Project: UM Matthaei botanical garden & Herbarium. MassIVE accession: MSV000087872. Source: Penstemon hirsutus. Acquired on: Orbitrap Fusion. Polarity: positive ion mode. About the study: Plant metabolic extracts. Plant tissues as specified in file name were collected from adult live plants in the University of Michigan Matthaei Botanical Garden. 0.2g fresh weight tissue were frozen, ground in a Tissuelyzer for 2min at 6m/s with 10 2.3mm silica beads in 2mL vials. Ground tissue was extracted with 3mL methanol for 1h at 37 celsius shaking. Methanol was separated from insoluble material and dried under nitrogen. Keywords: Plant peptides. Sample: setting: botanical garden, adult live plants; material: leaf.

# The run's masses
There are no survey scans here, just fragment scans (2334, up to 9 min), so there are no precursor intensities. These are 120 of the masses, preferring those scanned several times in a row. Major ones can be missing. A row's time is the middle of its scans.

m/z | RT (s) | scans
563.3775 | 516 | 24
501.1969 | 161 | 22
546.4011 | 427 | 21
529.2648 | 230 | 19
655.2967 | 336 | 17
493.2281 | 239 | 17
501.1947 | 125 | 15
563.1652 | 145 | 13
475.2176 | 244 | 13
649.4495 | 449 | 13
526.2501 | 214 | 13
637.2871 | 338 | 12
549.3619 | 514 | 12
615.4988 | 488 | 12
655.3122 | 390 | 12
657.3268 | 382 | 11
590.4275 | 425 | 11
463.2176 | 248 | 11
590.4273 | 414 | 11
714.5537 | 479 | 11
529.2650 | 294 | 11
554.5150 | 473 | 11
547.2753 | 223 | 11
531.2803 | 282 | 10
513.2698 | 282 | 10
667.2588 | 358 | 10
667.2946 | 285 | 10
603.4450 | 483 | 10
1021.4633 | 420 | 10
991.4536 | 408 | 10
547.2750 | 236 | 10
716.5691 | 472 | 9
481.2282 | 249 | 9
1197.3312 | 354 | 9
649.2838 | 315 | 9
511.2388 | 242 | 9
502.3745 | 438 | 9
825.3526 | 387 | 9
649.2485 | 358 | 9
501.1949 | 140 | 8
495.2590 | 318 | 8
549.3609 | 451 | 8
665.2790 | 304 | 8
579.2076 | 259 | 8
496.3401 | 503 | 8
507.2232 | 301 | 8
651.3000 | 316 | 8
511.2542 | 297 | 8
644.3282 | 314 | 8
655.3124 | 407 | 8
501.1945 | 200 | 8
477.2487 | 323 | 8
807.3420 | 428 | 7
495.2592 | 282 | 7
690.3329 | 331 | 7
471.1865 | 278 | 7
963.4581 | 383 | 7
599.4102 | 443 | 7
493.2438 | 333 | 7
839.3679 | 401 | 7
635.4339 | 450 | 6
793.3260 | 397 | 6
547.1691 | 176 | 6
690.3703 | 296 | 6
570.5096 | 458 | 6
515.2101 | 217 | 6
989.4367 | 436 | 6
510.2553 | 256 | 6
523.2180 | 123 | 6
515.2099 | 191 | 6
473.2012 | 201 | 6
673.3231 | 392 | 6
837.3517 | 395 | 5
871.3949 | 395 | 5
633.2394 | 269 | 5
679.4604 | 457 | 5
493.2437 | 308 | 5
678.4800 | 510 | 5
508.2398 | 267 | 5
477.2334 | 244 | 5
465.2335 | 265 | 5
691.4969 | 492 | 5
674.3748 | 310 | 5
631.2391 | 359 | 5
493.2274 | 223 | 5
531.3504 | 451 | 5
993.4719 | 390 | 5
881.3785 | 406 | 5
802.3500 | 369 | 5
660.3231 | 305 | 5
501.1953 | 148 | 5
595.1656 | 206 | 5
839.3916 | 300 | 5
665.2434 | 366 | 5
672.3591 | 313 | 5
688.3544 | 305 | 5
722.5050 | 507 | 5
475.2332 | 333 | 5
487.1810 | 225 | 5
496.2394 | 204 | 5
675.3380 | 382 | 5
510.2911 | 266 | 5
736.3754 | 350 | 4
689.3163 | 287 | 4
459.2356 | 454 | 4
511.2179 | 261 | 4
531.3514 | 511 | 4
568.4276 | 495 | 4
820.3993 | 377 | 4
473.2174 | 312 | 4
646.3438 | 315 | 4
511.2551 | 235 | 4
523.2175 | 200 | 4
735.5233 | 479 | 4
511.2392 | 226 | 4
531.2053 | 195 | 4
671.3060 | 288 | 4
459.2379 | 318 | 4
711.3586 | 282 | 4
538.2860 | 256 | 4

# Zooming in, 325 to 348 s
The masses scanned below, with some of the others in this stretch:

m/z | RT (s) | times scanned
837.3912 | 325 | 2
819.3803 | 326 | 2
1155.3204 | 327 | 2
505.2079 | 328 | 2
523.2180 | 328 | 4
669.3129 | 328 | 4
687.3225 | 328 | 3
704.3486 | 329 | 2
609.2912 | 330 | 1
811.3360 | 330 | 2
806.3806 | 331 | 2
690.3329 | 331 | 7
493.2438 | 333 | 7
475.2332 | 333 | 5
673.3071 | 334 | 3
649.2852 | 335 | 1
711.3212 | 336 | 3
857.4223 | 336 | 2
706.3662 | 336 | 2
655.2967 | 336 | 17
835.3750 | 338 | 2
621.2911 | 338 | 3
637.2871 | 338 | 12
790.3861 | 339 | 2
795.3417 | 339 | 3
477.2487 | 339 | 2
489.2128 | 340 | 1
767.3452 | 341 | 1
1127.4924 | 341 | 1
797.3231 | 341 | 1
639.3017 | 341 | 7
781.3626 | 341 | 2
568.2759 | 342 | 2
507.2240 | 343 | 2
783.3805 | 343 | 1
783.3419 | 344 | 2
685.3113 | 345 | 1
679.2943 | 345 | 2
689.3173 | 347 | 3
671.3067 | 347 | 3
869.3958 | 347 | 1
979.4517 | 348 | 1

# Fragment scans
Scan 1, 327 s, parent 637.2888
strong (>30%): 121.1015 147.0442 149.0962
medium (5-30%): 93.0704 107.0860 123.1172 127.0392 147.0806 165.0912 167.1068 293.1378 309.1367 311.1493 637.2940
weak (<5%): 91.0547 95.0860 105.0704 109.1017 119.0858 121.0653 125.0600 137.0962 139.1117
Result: The ion is C32H45O13+. (p = 0.91).
Peak formulas, by exact mass:
  91.0547 = C7H7+
  93.0704 = C7H9+
  95.0860 = C7H11+
  105.0704 = C8H9+
  107.0860 = C8H11+
  109.1017 = C8H13+
  119.0858 = C9H11+
  121.0653 = C8H9O+
  123.1172 = C9H15+
  125.0600 = C7H9O2+
  127.0392 = C6H7O3+
  137.0962 = C9H13O+
  139.1117 = C9H15O+
  147.0442 = C9H7O2+
  293.1378 = C16H21O5+
  311.1493 = C16H23O6+

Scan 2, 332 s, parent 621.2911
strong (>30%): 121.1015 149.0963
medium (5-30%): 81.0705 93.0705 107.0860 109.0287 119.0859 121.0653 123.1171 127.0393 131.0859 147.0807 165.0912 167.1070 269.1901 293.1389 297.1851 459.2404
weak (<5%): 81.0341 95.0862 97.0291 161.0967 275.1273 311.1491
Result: Best ion formula, uncertain: C32H45O12+. (p = 0.82).
Peak formulas, by exact mass:
  81.0341 = C5H5O+
  81.0705 = C6H9+
  93.0705 = C7H9+
  95.0862 = C7H11+
  97.0291 = C5H5O2+
  107.0860 = C8H11+
  109.0287 = C6H5O2+
  119.0859 = C9H11+
  121.0653 = C8H9O+
  123.1171 = C9H15+
  127.0393 = C6H7O3+
  131.0859 = C10H11+
  161.0967 = C11H13O+
  269.1901 = C19H25O+
  275.1273 = C16H19O4+
  293.1389 = C16H21O5+
  297.1851 = C20H25O2+
  311.1491 = C16H23O6+
  459.2404 = C26H35O7+ loss of C6H10O5

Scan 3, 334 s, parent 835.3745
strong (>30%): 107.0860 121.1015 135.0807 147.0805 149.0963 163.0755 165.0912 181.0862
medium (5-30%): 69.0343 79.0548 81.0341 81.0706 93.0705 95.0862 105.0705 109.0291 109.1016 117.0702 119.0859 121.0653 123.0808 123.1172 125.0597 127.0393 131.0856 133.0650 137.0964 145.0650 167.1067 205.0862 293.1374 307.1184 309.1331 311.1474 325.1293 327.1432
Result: By mass alone: 137.0964 C9H13O+, 131.0856 C10H11+, 127.0393 C6H7O3+, 123.1172 C9H15+, 123.0808 C8H11O+, 121.0653 C8H9O+, 119.0859 C9H11+, 117.0702 C9H9+, 109.1016 C8H13+, 109.0291 C6H5O2+, 107.0860 C8H11+, 105.0705 C8H9+, 95.0862 C7H11+, 93.0705 C7H9+, 81.0706 C6H9+, 81.0341 C5H5O+, 79.0548 C6H7+, 69.0343 C4H5O+.

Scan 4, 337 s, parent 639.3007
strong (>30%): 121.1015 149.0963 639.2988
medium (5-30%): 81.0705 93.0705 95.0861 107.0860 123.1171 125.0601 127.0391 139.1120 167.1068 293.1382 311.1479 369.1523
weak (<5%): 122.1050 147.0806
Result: The ion is C32H47O13+. (p = 0.91).
Peak formulas, by exact mass:
  81.0705 = C6H9+
  93.0705 = C7H9+
  95.0861 = C7H11+
  107.0860 = C8H11+
  123.1171 = C9H15+
  125.0601 = C7H9O2+
  127.0391 = C6H7O3+
  139.1120 = C9H15O+
  293.1382 = C16H21O5+
  311.1479 = C16H23O6+
  639.2988 = C32H47O13+ precursor

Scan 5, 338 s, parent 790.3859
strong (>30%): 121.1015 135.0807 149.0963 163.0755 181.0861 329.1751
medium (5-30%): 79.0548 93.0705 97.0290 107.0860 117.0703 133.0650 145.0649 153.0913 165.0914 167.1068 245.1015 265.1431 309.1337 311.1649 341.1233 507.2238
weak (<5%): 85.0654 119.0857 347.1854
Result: Best ion formula, uncertain: C37H60NO17+. (p = 0.53).
Peak formulas, by exact mass:
  79.0548 = C6H7+
  85.0654 = C5H9O+
  93.0705 = C7H9+
  97.0290 = C5H5O2+
  107.0860 = C8H11+
  117.0703 = C9H9+
  119.0857 = C9H11+
  133.0650 = C9H9O+
  145.0649 = C10H9O+
  153.0913 = C9H13O2+
  181.0861 = C10H13O3+
  245.1015 = C11H17O6+
  265.1431 = C15H21O4+
  309.1337 = C16H21O6+
  311.1649 = C20H23O3+
  329.1751 = C20H25O4+
  341.1233 = C16H21O8+
  347.1854 = C20H27O5+
  507.2238 = C26H35O10+

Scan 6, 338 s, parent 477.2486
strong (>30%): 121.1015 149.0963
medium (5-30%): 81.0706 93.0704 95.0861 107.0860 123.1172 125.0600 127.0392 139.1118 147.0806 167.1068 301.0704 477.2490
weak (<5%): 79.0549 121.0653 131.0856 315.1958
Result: Tentatively Cuniloside, CC(C)(O)C1CC=C(C(=O)OCC2OC(OC(=O)C3=CCC(C(C)(C)O)CC3)C(O)C(O)C2O)CC1 or a related isomer (C26H40O10, [M+H-2H2O]+). (p = 0.59).
Peak formulas, by exact mass:
  79.0549 = C6H7+
  81.0706 = C6H9+
  93.0704 = C7H9+
  95.0861 = C7H11+
  107.0860 = C8H11+
  121.0653 = C8H9O+
  123.1172 = C9H15+
  125.0600 = C7H9O2+
  127.0392 = C6H7O3+
  131.0856 = C10H11+
  139.1118 = C9H15O+
  315.1958 = C20H27O3+ loss of C6H10O5
  477.2490 = C26H37O8+ precursor

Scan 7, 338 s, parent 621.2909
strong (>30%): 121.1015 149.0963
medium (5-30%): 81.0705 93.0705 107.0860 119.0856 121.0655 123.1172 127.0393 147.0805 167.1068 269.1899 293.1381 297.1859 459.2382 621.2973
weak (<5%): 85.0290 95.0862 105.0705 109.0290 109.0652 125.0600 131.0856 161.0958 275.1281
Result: Best ion formula, uncertain: C32H45O12+. (p = 0.82).
Peak formulas, by exact mass:
  81.0705 = C6H9+
  85.0290 = C4H5O2+
  93.0705 = C7H9+
  95.0862 = C7H11+
  105.0705 = C8H9+
  107.0860 = C8H11+
  109.0290 = C6H5O2+
  109.0652 = C7H9O+
  119.0856 = C9H11+
  121.0655 = C8H9O+
  123.1172 = C9H15+
  125.0600 = C7H9O2+
  127.0393 = C6H7O3+
  131.0856 = C10H11+
  161.0958 = C11H13O+
  269.1899 = C19H25O+
  275.1281 = C16H19O4+
  293.1381 = C16H21O5+
  297.1859 = C20H25O2+
  459.2382 = C26H35O7+ loss of C6H10O5
  621.2973 = C32H45O12+ precursor

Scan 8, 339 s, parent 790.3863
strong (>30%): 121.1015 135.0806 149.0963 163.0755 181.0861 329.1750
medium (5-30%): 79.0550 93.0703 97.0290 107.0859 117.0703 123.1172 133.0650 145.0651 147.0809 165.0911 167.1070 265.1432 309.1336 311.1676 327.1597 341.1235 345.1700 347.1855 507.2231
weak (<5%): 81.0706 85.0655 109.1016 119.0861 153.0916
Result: Best ion formula, uncertain: C37H60NO17+. (p = 0.53).
Peak formulas, by exact mass:
  79.0550 = C6H7+
  81.0706 = C6H9+
  85.0655 = C5H9O+
  93.0703 = C7H9+
  97.0290 = C5H5O2+
  107.0859 = C8H11+
  109.1016 = C8H13+
  117.0703 = C9H9+
  119.0861 = C9H11+
  123.1172 = C9H15+
  133.0650 = C9H9O+
  145.0651 = C10H9O+
  153.0916 = C9H13O2+
  181.0861 = C10H13O3+
  265.1432 = C15H21O4+
  309.1336 = C16H21O6+
  327.1597 = C20H23O4+
  329.1750 = C20H25O4+
  341.1235 = C16H21O8+
  345.1700 = C20H25O5+
  347.1855 = C20H27O5+
  507.2231 = C26H35O10+

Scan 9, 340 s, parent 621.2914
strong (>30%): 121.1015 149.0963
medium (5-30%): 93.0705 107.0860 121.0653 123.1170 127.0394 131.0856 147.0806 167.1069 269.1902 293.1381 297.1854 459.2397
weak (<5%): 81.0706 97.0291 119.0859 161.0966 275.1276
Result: Best ion formula, uncertain: C32H45O12+. (p = 0.82).
Peak formulas, by exact mass:
  81.0706 = C6H9+
  93.0705 = C7H9+
  97.0291 = C5H5O2+
  107.0860 = C8H11+
  119.0859 = C9H11+
  121.0653 = C8H9O+
  123.1170 = C9H15+
  127.0394 = C6H7O3+
  131.0856 = C10H11+
  161.0966 = C11H13O+
  269.1902 = C19H25O+
  275.1276 = C16H19O4+
  293.1381 = C16H21O5+
  297.1854 = C20H25O2+
  459.2397 = C26H35O7+ loss of C6H10O5

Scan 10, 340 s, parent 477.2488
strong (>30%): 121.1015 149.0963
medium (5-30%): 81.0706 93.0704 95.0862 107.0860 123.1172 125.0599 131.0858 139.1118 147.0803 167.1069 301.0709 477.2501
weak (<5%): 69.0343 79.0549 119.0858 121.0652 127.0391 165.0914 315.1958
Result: Tentatively Cuniloside, CC(C)(O)C1CC=C(C(=O)OCC2OC(OC(=O)C3=CCC(C(C)(C)O)CC3)C(O)C(O)C2O)CC1 or a related isomer (C26H40O10, [M+H-2H2O]+). (p = 0.59).
Peak formulas, by exact mass:
  69.0343 = C4H5O+
  79.0549 = C6H7+
  81.0706 = C6H9+
  93.0704 = C7H9+
  95.0862 = C7H11+
  107.0860 = C8H11+
  119.0858 = C9H11+
  121.0652 = C8H9O+
  123.1172 = C9H15+
  125.0599 = C7H9O2+
  127.0391 = C6H7O3+
  131.0858 = C10H11+
  139.1118 = C9H15O+
  315.1958 = C20H27O3+ loss of C6H10O5
  477.2501 = C26H37O8+ precursor

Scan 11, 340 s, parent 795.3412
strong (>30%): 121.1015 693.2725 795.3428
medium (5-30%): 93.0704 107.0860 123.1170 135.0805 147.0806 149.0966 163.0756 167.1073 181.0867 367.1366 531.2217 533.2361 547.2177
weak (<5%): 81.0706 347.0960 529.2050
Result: By mass alone: 123.1170 C9H15+, 107.0860 C8H11+, 93.0704 C7H9+.

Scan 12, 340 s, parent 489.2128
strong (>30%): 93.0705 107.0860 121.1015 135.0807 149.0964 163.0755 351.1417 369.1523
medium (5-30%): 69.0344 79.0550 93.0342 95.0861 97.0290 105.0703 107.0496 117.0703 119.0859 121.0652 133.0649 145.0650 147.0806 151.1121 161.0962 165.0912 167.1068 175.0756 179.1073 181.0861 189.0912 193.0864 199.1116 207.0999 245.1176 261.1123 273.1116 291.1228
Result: Best ion formula, uncertain: C26H33O9+. (p = 0.89).
Peak formulas, by exact mass:
  69.0344 = C4H5O+
  79.0550 = C6H7+
  93.0342 = C6H5O+
  93.0705 = C7H9+
  95.0861 = C7H11+
  97.0290 = C5H5O2+
  105.0703 = C8H9+
  107.0496 = C7H7O+
  107.0860 = C8H11+
  117.0703 = C9H9+
  119.0859 = C9H11+
  121.0652 = C8H9O+
  133.0649 = C9H9O+
  145.0650 = C10H9O+
  151.1121 = C10H15O+
  161.0962 = C11H13O+
  175.0756 = C11H11O2+
  179.1073 = C11H15O2+
  181.0861 = C10H13O3+
  189.0912 = C12H13O2+
  193.0864 = C11H13O3+
  199.1116 = C14H15O+
  245.1176 = C15H17O3+
  261.1123 = C15H17O4+
  273.1116 = C16H17O4+
  291.1228 = C16H19O5+ loss of C10H14O4

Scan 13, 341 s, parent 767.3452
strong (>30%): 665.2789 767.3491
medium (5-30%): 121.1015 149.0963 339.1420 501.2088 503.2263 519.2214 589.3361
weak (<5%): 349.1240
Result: Best ion formula, uncertain: C36H56NaO16+. (p = 0.64).
Peak formulas, by exact mass:
  339.1420 = C15H24NaO7+
  349.1240 = C25H17O2+
  501.2088 = C25H34NaO9+
  767.3491 = C36H56NaO16+ precursor

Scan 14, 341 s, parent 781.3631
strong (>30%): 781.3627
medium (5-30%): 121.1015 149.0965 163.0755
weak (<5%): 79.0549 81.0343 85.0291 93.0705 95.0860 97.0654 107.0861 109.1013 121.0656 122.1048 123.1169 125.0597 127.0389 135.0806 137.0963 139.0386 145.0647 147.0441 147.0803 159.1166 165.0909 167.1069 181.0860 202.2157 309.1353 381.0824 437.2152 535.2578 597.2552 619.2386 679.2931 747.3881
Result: By mass alone: 159.1166 C12H15+, 137.0963 C9H13O+, 123.1169 C9H15+, 121.0656 C8H9O+, 109.1013 C8H13+, 107.0861 C8H11+, 97.0654 C6H9O+, 95.0860 C7H11+, 93.0705 C7H9+, 85.0291 C4H5O2+, 81.0343 C5H5O+, 79.0549 C6H7+.

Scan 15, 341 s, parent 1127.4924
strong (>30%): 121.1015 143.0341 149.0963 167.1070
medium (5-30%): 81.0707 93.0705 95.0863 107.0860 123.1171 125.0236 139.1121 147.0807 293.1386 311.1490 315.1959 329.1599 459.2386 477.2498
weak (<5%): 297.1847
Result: Best ion formula, uncertain: C52H80NaO25+. This ion alone may not settle the call. (p = 0.83).
Peak formulas, by exact mass:
  81.0707 = C6H9+
  93.0705 = C7H9+
  95.0863 = C7H11+
  107.0860 = C8H11+
  123.1171 = C9H15+
  125.0236 = C6H5O3+
  139.1121 = C9H15O+
  143.0341 = C6H7O4+
  293.1386 = C16H21O5+
  297.1847 = C20H25O2+
  311.1490 = C16H23O6+
  315.1959 = C20H27O3+
  329.1599 = C16H25O7+
  459.2386 = C26H35O7+
  477.2498 = C26H37O8+

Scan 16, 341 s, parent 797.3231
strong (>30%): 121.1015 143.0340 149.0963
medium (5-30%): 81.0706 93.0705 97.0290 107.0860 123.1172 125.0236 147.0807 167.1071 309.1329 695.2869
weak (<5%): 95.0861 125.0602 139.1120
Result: Best ion formula, uncertain: C38H53O18+. (p = 0.84).
Peak formulas, by exact mass:
  81.0706 = C6H9+
  93.0705 = C7H9+
  95.0861 = C7H11+
  97.0290 = C5H5O2+
  107.0860 = C8H11+
  123.1172 = C9H15+
  125.0236 = C6H5O3+
  125.0602 = C7H9O2+
  139.1120 = C9H15O+
  143.0340 = C6H7O4+
  309.1329 = C16H21O6+

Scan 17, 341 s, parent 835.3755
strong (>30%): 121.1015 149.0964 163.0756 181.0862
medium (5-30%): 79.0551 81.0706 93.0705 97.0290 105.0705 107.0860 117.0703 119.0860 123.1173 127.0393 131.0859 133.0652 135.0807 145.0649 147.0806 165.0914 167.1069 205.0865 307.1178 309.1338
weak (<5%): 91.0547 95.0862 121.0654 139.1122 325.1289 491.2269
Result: By mass alone: 131.0859 C10H11+, 127.0393 C6H7O3+, 123.1173 C9H15+, 119.0860 C9H11+, 117.0703 C9H9+, 107.0860 C8H11+, 105.0705 C8H9+, 97.0290 C5H5O2+, 93.0705 C7H9+, 81.0706 C6H9+, 79.0551 C6H7+.

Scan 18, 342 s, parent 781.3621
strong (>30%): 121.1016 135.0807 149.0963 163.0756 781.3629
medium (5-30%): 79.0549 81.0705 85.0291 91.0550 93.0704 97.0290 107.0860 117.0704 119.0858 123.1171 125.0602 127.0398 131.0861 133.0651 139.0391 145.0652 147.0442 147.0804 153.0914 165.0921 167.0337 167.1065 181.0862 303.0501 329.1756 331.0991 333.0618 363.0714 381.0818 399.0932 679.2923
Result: By mass alone: 139.0391 C7H7O3+, 131.0861 C10H11+, 127.0398 C6H7O3+, 125.0602 C7H9O2+, 123.1171 C9H15+, 119.0858 C9H11+, 117.0704 C9H9+, 107.0860 C8H11+, 97.0290 C5H5O2+, 93.0704 C7H9+, 91.0550 C7H7+, 85.0291 C4H5O2+, 81.0705 C6H9+, 79.0549 C6H7+.

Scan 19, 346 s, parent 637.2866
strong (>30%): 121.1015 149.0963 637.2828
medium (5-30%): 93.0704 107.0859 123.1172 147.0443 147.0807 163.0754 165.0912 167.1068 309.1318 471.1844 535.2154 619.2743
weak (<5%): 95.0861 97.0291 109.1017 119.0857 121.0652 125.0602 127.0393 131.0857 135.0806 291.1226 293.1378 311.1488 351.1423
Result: The ion is C32H45O13+. (p = 0.91).
Peak formulas, by exact mass:
  93.0704 = C7H9+
  95.0861 = C7H11+
  97.0291 = C5H5O2+
  107.0859 = C8H11+
  109.1017 = C8H13+
  119.0857 = C9H11+
  121.0652 = C8H9O+
  123.1172 = C9H15+
  125.0602 = C7H9O2+
  127.0393 = C6H7O3+
  131.0857 = C10H11+
  147.0443 = C9H7O2+
  291.1226 = C16H19O5+
  293.1378 = C16H21O5+
  311.1488 = C16H23O6+
  471.1844 = C22H31O11+ loss of C10H14O2
  535.2154 = C27H35O11+ loss of C5H10O2
  619.2743 = C32H43O12+ loss of H2O
  637.2828 = C32H45O13+ precursor

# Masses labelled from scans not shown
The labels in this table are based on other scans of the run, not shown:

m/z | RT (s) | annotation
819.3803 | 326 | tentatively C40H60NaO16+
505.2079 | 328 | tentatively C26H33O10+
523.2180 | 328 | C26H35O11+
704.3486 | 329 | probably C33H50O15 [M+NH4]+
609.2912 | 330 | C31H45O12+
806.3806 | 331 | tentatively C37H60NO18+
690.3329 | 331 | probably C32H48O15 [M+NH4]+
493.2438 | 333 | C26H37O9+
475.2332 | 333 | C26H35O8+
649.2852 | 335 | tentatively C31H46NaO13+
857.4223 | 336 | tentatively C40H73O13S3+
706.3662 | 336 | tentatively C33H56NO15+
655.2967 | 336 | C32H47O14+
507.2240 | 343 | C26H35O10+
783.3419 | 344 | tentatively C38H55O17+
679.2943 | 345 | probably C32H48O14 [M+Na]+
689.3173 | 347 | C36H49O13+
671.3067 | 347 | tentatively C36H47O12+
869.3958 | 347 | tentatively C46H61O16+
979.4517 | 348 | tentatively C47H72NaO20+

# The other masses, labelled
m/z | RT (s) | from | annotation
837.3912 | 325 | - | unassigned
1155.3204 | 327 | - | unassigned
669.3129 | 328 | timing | probably [M+H-H2O]+ of the molecule that gives 704.3486 (C33H50O15)
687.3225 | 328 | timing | probably [M+H]+ of the molecule that gives 704.3486 (C33H50O15)
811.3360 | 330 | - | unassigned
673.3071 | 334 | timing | probably [M+H]+ of the molecule that gives 690.3329 (C32H48O15)
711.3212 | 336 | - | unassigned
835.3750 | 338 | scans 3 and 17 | unassigned
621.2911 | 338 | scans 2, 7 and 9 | tentatively C32H45O12+
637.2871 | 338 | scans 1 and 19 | C32H45O13+
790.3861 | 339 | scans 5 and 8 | tentatively C37H60NO17+
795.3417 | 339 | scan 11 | unassigned
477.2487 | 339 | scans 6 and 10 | tentatively Cuniloside or an isomer, C26H40O10 [M+H-2H2O]+
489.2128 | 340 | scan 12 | tentatively C26H33O9+
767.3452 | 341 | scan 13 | tentatively C36H56NaO16+
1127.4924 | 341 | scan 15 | tentatively C52H80NaO25+
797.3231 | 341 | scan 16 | tentatively C38H53O18+
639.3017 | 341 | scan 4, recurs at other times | C32H47O13+ (perhaps background, or a peak's tail)
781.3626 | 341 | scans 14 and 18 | unassigned
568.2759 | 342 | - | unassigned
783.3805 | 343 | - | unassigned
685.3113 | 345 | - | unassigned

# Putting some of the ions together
- At 329 s, 3 masses probably come from one molecule, C33H50O15: 704.3486 [M+NH4]+, 687.3225 [M+H]+ and 669.3129 [M+H-H2O]+.
- At 331 s, 2 masses probably come from one molecule, C32H48O15: 690.3329 [M+NH4]+ and 673.3071 [M+H]+.